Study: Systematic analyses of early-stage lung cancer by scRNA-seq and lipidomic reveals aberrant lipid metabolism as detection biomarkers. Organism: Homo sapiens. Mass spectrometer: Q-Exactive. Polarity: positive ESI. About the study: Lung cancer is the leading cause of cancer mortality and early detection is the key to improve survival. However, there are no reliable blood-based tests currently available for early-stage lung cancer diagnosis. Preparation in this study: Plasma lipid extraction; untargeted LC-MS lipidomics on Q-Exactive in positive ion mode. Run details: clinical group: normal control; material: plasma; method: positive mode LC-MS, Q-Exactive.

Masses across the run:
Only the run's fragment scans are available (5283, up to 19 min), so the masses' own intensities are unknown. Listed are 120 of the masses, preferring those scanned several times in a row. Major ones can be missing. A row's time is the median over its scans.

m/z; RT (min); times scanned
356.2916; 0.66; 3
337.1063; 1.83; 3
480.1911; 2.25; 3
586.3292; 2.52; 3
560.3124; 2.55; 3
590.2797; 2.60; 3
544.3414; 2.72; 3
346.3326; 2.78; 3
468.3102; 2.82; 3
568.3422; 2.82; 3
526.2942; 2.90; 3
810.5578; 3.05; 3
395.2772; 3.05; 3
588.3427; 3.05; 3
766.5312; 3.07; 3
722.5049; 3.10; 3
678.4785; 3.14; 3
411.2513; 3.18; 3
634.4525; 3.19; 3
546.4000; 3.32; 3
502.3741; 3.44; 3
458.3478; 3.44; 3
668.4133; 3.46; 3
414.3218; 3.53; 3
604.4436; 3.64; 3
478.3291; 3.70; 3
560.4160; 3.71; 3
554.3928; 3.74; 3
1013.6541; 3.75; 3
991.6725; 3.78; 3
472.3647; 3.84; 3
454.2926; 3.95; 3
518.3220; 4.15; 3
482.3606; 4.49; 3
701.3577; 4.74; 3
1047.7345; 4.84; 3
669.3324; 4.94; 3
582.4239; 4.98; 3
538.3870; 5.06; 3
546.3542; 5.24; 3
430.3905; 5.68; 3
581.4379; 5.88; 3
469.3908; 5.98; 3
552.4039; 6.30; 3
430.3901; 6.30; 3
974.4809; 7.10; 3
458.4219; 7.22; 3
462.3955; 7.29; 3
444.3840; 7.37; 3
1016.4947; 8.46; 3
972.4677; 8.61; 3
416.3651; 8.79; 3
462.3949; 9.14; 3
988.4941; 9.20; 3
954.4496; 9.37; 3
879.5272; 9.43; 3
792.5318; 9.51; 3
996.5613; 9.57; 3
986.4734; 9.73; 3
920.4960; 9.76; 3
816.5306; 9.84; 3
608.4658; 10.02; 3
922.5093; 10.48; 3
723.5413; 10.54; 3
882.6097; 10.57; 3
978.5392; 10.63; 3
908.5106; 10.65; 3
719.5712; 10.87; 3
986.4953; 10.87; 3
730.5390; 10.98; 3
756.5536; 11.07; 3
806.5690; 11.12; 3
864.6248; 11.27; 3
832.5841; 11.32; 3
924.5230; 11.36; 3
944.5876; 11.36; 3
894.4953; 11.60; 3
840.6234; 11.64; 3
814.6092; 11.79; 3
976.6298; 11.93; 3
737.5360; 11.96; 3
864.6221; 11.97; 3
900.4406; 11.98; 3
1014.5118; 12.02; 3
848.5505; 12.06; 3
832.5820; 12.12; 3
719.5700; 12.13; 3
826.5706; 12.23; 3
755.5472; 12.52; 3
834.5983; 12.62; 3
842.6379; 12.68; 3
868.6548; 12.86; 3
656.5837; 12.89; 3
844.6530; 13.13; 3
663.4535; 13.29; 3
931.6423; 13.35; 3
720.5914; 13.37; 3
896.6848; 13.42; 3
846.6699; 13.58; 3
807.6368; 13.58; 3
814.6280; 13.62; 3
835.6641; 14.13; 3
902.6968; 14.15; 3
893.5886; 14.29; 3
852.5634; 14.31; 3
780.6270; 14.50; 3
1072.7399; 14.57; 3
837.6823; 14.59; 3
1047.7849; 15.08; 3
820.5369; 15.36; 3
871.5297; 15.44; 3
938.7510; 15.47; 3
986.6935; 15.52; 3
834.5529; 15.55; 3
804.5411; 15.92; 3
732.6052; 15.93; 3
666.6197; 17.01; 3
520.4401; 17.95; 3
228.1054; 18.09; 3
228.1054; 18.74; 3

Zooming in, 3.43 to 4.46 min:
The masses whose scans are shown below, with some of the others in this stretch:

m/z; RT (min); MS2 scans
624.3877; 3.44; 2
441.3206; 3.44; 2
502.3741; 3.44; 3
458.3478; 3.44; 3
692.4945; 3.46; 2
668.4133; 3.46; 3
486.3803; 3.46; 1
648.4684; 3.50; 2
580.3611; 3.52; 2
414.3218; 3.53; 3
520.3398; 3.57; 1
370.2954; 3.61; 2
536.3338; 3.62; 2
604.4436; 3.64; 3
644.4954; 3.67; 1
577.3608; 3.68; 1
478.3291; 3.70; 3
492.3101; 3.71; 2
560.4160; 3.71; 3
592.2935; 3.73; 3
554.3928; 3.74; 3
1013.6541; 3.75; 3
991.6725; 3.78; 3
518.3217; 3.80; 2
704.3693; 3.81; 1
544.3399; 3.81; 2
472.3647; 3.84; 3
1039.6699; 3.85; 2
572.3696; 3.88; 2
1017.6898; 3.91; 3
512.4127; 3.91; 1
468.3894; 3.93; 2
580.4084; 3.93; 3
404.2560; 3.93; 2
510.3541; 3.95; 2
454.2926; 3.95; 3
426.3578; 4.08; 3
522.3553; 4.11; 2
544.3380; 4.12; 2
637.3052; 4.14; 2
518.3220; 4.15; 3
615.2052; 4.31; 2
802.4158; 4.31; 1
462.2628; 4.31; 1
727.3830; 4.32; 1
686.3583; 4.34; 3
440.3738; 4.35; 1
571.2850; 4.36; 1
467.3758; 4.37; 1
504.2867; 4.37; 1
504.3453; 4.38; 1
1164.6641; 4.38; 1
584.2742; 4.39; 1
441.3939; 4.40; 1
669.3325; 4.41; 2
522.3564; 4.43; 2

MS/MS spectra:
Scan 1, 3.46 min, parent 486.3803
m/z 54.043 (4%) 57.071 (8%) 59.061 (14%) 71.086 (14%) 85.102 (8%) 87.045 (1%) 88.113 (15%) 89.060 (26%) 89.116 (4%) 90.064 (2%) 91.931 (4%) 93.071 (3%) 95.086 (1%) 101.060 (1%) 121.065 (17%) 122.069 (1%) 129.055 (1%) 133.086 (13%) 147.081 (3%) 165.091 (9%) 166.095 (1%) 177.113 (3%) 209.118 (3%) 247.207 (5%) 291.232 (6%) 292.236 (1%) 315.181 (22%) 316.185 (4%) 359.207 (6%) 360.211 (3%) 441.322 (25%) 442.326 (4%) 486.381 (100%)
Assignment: The ion is C27H52NO6+. Confidence 0.91.
Peak assignments:
  57.071 C4H9+
  71.086 C5H11+
  85.102 C6H13+
  87.045 C4H7O2+
  93.071 C7H9+
  95.086 C7H11+
  101.060 C5H9O2+
  121.065 C8H9O+
  129.055 C6H9O3+
  147.081 C10H11O+
  165.091 C10H13O2+
  209.118 C12H17O3+
  247.207 C17H27O+
  315.181 C16H27O6+
  441.322 C25H45O6+ (C2H7N lost)
  486.381 precursor

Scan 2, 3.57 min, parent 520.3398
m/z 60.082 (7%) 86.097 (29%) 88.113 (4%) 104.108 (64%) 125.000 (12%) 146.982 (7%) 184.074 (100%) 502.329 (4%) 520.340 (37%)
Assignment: C26H51NO7P+; most likely C26H50NO7P as [M+H]+. No structure assigned. Confidence 0.96. Class: Glycerophospholipids.
Peak assignments:
  60.082 C3H10N+
  86.097 C5H12N+
  88.113 C5H14N+
  104.108 C5H14NO+
  125.000 C2H6O4P+
  502.329 C26H49NO6P+ (H2O lost)
  520.340 precursor

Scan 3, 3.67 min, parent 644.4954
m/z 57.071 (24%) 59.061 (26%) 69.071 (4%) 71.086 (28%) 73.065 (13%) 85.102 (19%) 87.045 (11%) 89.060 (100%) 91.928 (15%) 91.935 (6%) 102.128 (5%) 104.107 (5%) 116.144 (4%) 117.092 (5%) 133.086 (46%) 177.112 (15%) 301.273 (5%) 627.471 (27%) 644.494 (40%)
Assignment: The ion is C32H70NO11+. Confidence 1.00. Class: Organooxygen compounds.
Peak assignments:
  57.071 C4H9+
  69.071 C5H9+
  71.086 C5H11+
  73.065 C4H9O+
  85.102 C6H13+
  87.045 C4H7O2+
  89.060 C4H9O2+
  117.092 C6H13O2+
  133.086 C6H13O3+
  177.112 C8H17O4+
  301.273 C18H37O3+
  627.471 C32H67O11+ (NH3 lost)
  644.494 precursor

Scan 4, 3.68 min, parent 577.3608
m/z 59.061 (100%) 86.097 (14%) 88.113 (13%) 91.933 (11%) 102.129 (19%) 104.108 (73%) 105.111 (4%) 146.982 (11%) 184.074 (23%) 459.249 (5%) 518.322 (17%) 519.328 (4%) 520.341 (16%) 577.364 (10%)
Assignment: By mass alone: 104.108 C5H14NO+, 102.129 C6H16N+, 88.113 C5H14N+, 86.097 C5H12N+, 59.061 C2H7N2+.

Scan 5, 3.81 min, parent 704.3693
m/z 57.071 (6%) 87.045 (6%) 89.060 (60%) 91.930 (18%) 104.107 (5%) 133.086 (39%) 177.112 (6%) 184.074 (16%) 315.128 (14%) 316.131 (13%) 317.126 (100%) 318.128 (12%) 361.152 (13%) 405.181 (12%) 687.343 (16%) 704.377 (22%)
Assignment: Precursor loses NH3 to 687.343. By mass alone: 89.060 C4H9O2+, 87.045 C4H7O2+, 57.071 C4H9+.

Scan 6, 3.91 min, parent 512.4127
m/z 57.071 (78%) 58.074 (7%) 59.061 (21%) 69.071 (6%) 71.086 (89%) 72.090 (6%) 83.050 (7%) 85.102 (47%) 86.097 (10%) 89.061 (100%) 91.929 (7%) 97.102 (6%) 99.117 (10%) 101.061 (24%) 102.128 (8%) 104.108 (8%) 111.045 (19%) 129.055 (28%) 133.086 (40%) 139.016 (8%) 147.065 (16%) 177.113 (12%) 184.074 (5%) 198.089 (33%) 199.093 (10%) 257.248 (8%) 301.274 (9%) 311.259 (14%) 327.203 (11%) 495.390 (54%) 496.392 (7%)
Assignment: C26H58NO8+; most likely C26H54O8 as [M+NH4]+. No structure assigned. Confidence 0.93. Class: Organooxygen compounds.
Peak assignments:
  57.071 C4H9+
  69.071 C5H9+
  71.086 C5H11+
  83.050 C5H7O+
  85.102 C6H13+
  89.061 C4H9O2+
  97.102 C7H13+
  99.117 C7H15+
  101.061 C5H9O2+
  111.045 C6H7O2+
  129.055 C6H9O3+
  133.086 C6H13O3+
  147.065 C6H11O4+
  177.113 C8H17O4+
  257.248 C16H33O2+
  327.203 C14H31O8+
  495.390 C26H55O8+ (NH3 lost)
Possible structures for C26H54O8 [M+NH4]+ (probability):
  Dodecylheptaglycol, CCCCCCCCCCCCOCCOCCOCCOCCOCCOCCOCCO: 53%
  something else: 47%

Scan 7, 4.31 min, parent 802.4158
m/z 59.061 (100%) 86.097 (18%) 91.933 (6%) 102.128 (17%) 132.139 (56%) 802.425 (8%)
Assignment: By mass alone: 132.139 C7H18NO+, 102.128 C6H16N+, 86.097 C5H12N+, 59.061 C2H7N2+.

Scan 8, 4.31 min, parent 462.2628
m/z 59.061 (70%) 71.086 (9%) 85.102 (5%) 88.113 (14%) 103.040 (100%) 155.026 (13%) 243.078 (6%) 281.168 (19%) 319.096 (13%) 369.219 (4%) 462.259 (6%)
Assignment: Tentative composition C23H41ClNO6+. Confidence 0.61.
Peak assignments:
  71.086 C5H11+
  85.102 C6H13+
  103.040 C4H7O3+
  155.026 C8H8ClO+
  243.078 C12H16ClO3+
  281.168 C17H26ClO+
  319.096 C14H20ClO6+
  369.219 C21H34ClO3+ (C2H7NO3 lost)
Possible structures for C23H37ClO6 [M+NH4]+ (probability):
  CCCCCCCCCc1ccc(OCCOCCOCCOCC(=O)O)c(Cl)c1 (in silico): 12%
  something else: 88%

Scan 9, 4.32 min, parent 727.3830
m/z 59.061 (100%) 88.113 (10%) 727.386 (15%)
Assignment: Tentative composition C36H61N2O9P2+. Another ion of the same compound would help confirm this. Confidence 0.73.
Peak assignments:
  59.061 C2H7N2+
  88.113 C5H14N+
  727.386 precursor

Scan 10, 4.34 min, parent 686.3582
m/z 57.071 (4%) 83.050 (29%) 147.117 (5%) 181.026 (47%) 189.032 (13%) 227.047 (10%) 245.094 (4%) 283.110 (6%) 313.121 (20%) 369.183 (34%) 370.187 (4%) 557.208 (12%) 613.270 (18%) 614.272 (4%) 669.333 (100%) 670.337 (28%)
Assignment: C34H58NO9P2+; most likely C34H54O9P2 as [M+NH4]+. No structure assigned. Confidence 0.80.
Peak assignments:
  57.071 C4H9+
  83.050 C5H7O+
  147.117 C11H15+
  181.026 C5H10O5P+
  189.032 C7H10O4P+
  227.047 C10H12O4P+
  245.094 C11H18O4P+
  283.110 C14H20O4P+
  313.121 C15H22O5P+
  369.183 C19H30O5P+
  557.208 C26H39O9P2+
  613.270 C30H47O9P2+ (C4H11N lost)
  669.333 C34H55O9P2+ (NH3 lost)

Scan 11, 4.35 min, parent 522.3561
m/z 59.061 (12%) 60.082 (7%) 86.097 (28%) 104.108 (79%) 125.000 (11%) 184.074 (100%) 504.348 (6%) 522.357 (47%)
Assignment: Lipid: LPC 18:1 (C26H52NO7P, [M+H]+). The chain is known only by its carbons and double bonds.
Peak assignments:
  60.082 C3H10N+
  86.097 C5H12N+
  104.108 C5H14NO+
  125.000 C2H6O4P+
  504.348 C26H51NO6P+ (H2O lost)
  522.357 precursor

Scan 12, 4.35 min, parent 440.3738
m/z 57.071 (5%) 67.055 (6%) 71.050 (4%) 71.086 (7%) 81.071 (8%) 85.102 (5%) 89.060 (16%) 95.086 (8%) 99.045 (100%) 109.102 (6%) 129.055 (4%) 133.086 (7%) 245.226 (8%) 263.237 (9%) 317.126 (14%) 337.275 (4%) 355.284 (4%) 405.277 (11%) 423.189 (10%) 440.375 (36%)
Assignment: Tentative composition C26H50NO4+. Confidence 0.80.
Peak assignments:
  57.071 C4H9+
  67.055 C5H7+
  71.050 C4H7O+
  71.086 C5H11+
  81.071 C6H9+
  85.102 C6H13+
  95.086 C7H11+
  99.045 C5H7O2+
  109.102 C8H13+
  129.055 C6H9O3+
  263.237 C18H31O+
  337.275 C21H37O3+
  355.284 C21H39O4+ (C5H11N lost)
  440.375 precursor

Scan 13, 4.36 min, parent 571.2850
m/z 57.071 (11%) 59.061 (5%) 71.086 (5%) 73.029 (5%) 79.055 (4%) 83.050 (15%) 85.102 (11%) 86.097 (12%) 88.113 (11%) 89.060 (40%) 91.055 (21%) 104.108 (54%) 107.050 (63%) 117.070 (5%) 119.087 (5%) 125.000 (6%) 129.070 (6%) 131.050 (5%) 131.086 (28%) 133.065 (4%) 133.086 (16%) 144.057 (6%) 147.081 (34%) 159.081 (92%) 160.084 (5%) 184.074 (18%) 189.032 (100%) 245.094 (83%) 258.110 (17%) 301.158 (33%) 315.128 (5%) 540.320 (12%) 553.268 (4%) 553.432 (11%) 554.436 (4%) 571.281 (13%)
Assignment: Tentative composition C34H39N2O6+. This spectrum alone may not be enough to confirm it. Confidence 0.55.
Peak assignments:
  57.071 C4H9+
  59.061 C2H7N2+
  71.086 C5H11+
  73.029 C3H5O2+
  79.055 C6H7+
  83.050 C5H7O+
  85.102 C6H13+
  86.097 C5H12N+
  88.113 C5H14N+
  91.055 C7H7+
  104.108 C5H14NO+
  107.050 C7H7O+
  117.070 C9H9+
  119.087 C9H11+
  125.000 C4HN2O3+
  129.070 C10H9+
  131.050 C9H7O+
  131.086 C10H11+
  133.065 C9H9O+
  147.081 C10H11O+
  159.081 C11H11O+
  189.032 C9H5N2O3+
  245.094 C13H13N2O3+
  301.158 C17H21N2O3+
  571.281 precursor
Possible structures for C34H38N2O6 [M+H]+ (probability):
  O=C(C1C=CC(c2ccc3c(c2)OCO3)C(C=Cc2ccc3c(c2)OCO3)C1C(=O)N1CCCCC1)N1CCCCC1: 16%
  O=C(C1C=CC(c2ccc3c(c2)OCO3)C(C(=O)N2CCCCC2)C1C=Cc1ccc2c(c1)OCO2)N1CCCCC1: 7%
  Pipercyclobutanamide A(rel), O=C(C=CC1C(C=Cc2ccc3c(c2)OCO3)C(C(=O)N2CCCCC2)C1c1ccc2c(c1)OCO2)N1CCCCC1: 3%
  O=C(C=CC1C(c2ccc3c(c2)OCO3)C=CC(C(=O)N2CCCCC2)C1c1ccc2c(c1)OCO2)N1CCCCC1: 3%
  something else: 71%

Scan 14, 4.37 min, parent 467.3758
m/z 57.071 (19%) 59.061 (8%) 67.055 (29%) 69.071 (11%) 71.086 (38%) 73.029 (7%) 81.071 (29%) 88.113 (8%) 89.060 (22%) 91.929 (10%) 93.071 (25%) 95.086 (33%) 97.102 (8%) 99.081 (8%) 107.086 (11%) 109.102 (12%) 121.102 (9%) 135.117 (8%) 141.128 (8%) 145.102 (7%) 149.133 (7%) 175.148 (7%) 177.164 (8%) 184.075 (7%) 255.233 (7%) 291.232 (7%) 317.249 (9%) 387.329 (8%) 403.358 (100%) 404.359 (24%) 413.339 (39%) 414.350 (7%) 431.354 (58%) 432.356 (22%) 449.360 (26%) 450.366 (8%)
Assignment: Tentative composition C28H51O5+. This scan alone may not settle the call. Confidence 0.70.
Peak assignments:
  57.071 C4H9+
  67.055 C5H7+
  69.071 C5H9+
  71.086 C5H11+
  73.029 C3H5O2+
  81.071 C6H9+
  93.071 C7H9+
  95.086 C7H11+
  97.102 C7H13+
  99.081 C6H11O+
  107.086 C8H11+
  109.102 C8H13+
  121.102 C9H13+
  135.117 C10H15+
  141.128 C9H17O+
  145.102 C11H13+
  149.133 C11H17+
  175.148 C13H19+
  177.164 C13H21+
  255.233 C16H31O2+
  291.232 C19H31O2+
  387.329 C26H43O2+
  403.358 C27H47O2+ (CH2O2 + H2O lost)
  431.354 C28H47O3+ (2 H2O lost)

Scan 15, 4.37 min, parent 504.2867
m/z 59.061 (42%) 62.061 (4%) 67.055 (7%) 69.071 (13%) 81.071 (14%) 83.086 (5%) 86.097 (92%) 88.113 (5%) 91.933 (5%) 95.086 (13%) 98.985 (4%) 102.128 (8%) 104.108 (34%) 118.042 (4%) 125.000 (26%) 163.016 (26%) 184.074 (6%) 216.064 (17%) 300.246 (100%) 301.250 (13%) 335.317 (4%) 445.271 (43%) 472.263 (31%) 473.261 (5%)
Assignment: Precursor loses CH4O to 472.263. By mass alone: 104.108 C5H14NO+, 102.128 C6H16N+, 95.086 C7H11+, 88.113 C5H14N+, 86.097 C5H12N+, 83.086 C6H11+, 81.071 C6H9+, 69.071 C5H9+, 67.055 C5H7+, 59.061 C2H7N2+.

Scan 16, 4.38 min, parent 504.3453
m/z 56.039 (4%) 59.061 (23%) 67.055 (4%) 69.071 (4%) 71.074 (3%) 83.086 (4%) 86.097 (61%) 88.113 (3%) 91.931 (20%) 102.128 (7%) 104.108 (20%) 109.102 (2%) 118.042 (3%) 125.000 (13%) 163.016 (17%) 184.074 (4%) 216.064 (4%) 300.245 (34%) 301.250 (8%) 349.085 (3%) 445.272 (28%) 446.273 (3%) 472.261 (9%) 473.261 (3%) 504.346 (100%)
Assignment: Elutes with scan 11, and the two masses fit one molecule, C26H52NO7P, as [M+H]+ there and [M+H-H2O]+ here. That would make the ion C26H51NO6P+.
Peak assignments:
  67.055 C5H7+
  69.071 C5H9+
  83.086 C6H11+
  86.097 C5H12N+
  88.113 C5H14N+
  102.128 C6H16N+
  104.108 C5H14NO+
  109.102 C8H13+
  125.000 C2H6O4P+
  163.016 C5H8O4P+
  216.064 C5H15NO6P+
  445.272 C23H42O6P+ (C3H9N lost)
  504.346 precursor

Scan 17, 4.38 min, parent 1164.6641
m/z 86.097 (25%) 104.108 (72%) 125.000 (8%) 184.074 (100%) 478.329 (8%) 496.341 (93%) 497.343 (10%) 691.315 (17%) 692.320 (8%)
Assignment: By mass alone: 104.108 C5H14NO+, 86.097 C5H12N+.

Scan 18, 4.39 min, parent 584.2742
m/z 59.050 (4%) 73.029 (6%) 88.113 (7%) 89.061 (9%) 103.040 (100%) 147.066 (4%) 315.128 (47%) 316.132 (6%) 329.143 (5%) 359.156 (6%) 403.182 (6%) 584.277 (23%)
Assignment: Tentative composition C27H48Cl2NO8+. Confidence 0.65.
Peak assignments:
  59.050 C3H7O+
  73.029 C3H5O2+
  103.040 C4H7O3+
  147.066 C6H11O4+
  315.128 C17H25Cl2O+
  329.143 C18H27Cl2O+
  359.156 C19H29Cl2O2+
  403.182 C21H33Cl2O3+
  584.277 precursor
Possible structures for C27H44Cl2O8 [M+NH4]+ (probability):
  CCCCCCCCCc1cc(Cl)c(OCCOCCOCCOCCOCCOCC(=O)O)c(Cl)c1 (in silico): 8%
  CCCCCCCCCc1ccc(OCCOCCOCCOCCOCCOCC(=O)O)c(Cl)c1Cl (in silico): 3%
  something else: 89%

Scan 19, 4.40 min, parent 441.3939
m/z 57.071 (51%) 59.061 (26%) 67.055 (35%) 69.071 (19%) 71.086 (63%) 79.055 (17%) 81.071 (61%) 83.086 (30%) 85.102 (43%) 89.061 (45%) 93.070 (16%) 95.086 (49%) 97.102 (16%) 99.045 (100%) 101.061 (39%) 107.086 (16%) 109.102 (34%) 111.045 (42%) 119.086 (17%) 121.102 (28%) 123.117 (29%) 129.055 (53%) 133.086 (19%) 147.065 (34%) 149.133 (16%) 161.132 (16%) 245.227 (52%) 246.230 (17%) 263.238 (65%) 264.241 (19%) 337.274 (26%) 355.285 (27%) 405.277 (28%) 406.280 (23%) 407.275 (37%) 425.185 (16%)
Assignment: C27H53O4+; most likely C27H52O4 as [M+H]+. No structure assigned. Confidence 0.86. Class: Fatty Acyls.
Peak assignments:
  57.071 C4H9+
  67.055 C5H7+
  69.071 C5H9+
  71.086 C5H11+
  79.055 C6H7+
  81.071 C6H9+
  83.086 C6H11+
  85.102 C6H13+
  93.070 C7H9+
  95.086 C7H11+
  97.102 C7H13+
  99.045 C5H7O2+
  101.061 C5H9O2+
  107.086 C8H11+
  109.102 C8H13+
  111.045 C6H7O2+
  119.086 C9H11+
  121.102 C9H13+
  123.117 C9H15+
  129.055 C6H9O3+
  147.065 C6H11O4+
  149.133 C11H17+
  161.132 C12H17+
  355.285 C21H39O4+ (C6H14 lost)

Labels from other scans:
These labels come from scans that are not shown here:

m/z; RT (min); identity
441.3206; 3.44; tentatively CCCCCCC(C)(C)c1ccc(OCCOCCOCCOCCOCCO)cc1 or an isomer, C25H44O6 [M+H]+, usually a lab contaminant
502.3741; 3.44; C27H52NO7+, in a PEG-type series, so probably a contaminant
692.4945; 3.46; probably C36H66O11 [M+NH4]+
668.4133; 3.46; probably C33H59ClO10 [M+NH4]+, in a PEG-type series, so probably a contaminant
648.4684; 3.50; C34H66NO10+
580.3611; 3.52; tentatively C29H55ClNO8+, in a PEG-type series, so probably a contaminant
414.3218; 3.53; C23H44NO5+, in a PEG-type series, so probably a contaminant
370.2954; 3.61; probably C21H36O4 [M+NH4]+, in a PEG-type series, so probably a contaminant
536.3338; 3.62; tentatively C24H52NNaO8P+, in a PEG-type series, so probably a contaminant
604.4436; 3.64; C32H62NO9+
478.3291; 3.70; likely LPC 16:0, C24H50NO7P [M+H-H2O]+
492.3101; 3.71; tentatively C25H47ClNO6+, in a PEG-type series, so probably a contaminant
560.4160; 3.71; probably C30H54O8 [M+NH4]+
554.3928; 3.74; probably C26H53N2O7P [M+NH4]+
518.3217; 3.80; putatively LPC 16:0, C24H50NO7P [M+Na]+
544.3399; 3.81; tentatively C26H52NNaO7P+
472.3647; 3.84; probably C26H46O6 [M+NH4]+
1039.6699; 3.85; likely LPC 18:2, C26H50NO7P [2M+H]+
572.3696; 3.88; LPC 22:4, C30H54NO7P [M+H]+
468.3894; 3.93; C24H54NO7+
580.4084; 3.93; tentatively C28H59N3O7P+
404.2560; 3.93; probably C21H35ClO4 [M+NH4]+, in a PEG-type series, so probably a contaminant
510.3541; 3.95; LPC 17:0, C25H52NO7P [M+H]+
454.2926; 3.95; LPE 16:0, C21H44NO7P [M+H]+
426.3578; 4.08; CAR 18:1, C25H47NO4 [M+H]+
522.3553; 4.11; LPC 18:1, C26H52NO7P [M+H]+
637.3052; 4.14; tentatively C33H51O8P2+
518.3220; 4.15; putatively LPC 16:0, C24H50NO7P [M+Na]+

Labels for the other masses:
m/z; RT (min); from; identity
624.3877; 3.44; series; probably a PEG-type polymer or detergent, in a series with steps of C2H4O
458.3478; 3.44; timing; probably [M+NH4]+ of the molecule that gives 441.3206 (tentatively CCCCCCC(C)(C)c1ccc(OCCOCCOCCOCCOCCO)cc1 or an isomer), usually a lab contaminant
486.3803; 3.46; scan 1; C27H52NO6+
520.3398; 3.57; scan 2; probably C26H50NO7P [M+H]+
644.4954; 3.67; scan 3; C32H70NO11+
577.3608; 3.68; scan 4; unknown
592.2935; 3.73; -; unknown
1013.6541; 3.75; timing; probably [2M+Na]+ of the molecule that gives 518.3217 (putatively LPC 16:0)
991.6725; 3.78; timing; probably [2M+H]+ of the molecule that gives 518.3217 (putatively LPC 16:0)
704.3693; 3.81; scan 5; unknown
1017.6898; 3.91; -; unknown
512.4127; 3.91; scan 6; probably C26H54O8 [M+NH4]+
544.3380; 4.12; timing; probably [M+Na]+ of the molecule that gives 522.3553 (LPC 18:1)
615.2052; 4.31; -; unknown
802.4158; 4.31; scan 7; unknown
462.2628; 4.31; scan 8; tentatively C23H41ClNO6+
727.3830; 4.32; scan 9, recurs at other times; tentatively C36H61N2O9P2+ (perhaps background, or a peak's tail)
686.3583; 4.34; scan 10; probably C34H54O9P2 [M+NH4]+
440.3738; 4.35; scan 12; tentatively C26H50NO4+
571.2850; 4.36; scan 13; tentatively C34H39N2O6+
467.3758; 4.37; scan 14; tentatively C28H51O5+
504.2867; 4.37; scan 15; unknown
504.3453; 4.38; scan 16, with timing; probably [M+H-H2O]+ of the molecule that gives 522.3564 (LPC 18:1)
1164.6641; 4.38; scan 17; unknown
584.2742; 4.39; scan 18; tentatively C27H48Cl2NO8+
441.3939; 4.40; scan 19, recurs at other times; probably C27H52O4 [M+H]+ (perhaps background, or a peak's tail)
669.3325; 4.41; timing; probably [M+H]+ of the molecule that gives 686.3583 (C34H54O9P2)
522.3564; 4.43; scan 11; LPC 18:1, C26H52NO7P [M+H]+

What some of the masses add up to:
- At 3.44 min, 2 masses probably come from one molecule, tentatively CCCCCCC(C)(C)c1ccc(OCCOCCOCCOCCOCCO)cc1 or an isomer (C25H44O6), usually a lab contaminant: 441.3206 [M+H]+ and 458.3478 [M+NH4]+.
- At 3.80 min, 3 masses probably come from one molecule, putatively LPC 16:0 (C24H50NO7P): 518.3217 [M+Na]+, 991.6725 [2M+H]+ and 1013.6541 [2M+Na]+.
- At 4.11 min, 2 masses probably come from one molecule, LPC 18:1 (C26H52NO7P): 522.3553 [M+H]+ and 544.3380 [M+Na]+.
- At 4.34 min, 2 masses probably come from one molecule, C34H54O9P2: 686.3583 [M+NH4]+ and 669.3325 [M+H]+.
- At 4.43 min, 2 masses probably come from one molecule, LPC 18:1 (C26H52NO7P): 522.3564 [M+H]+ and 504.3453 [M+H-H2O]+.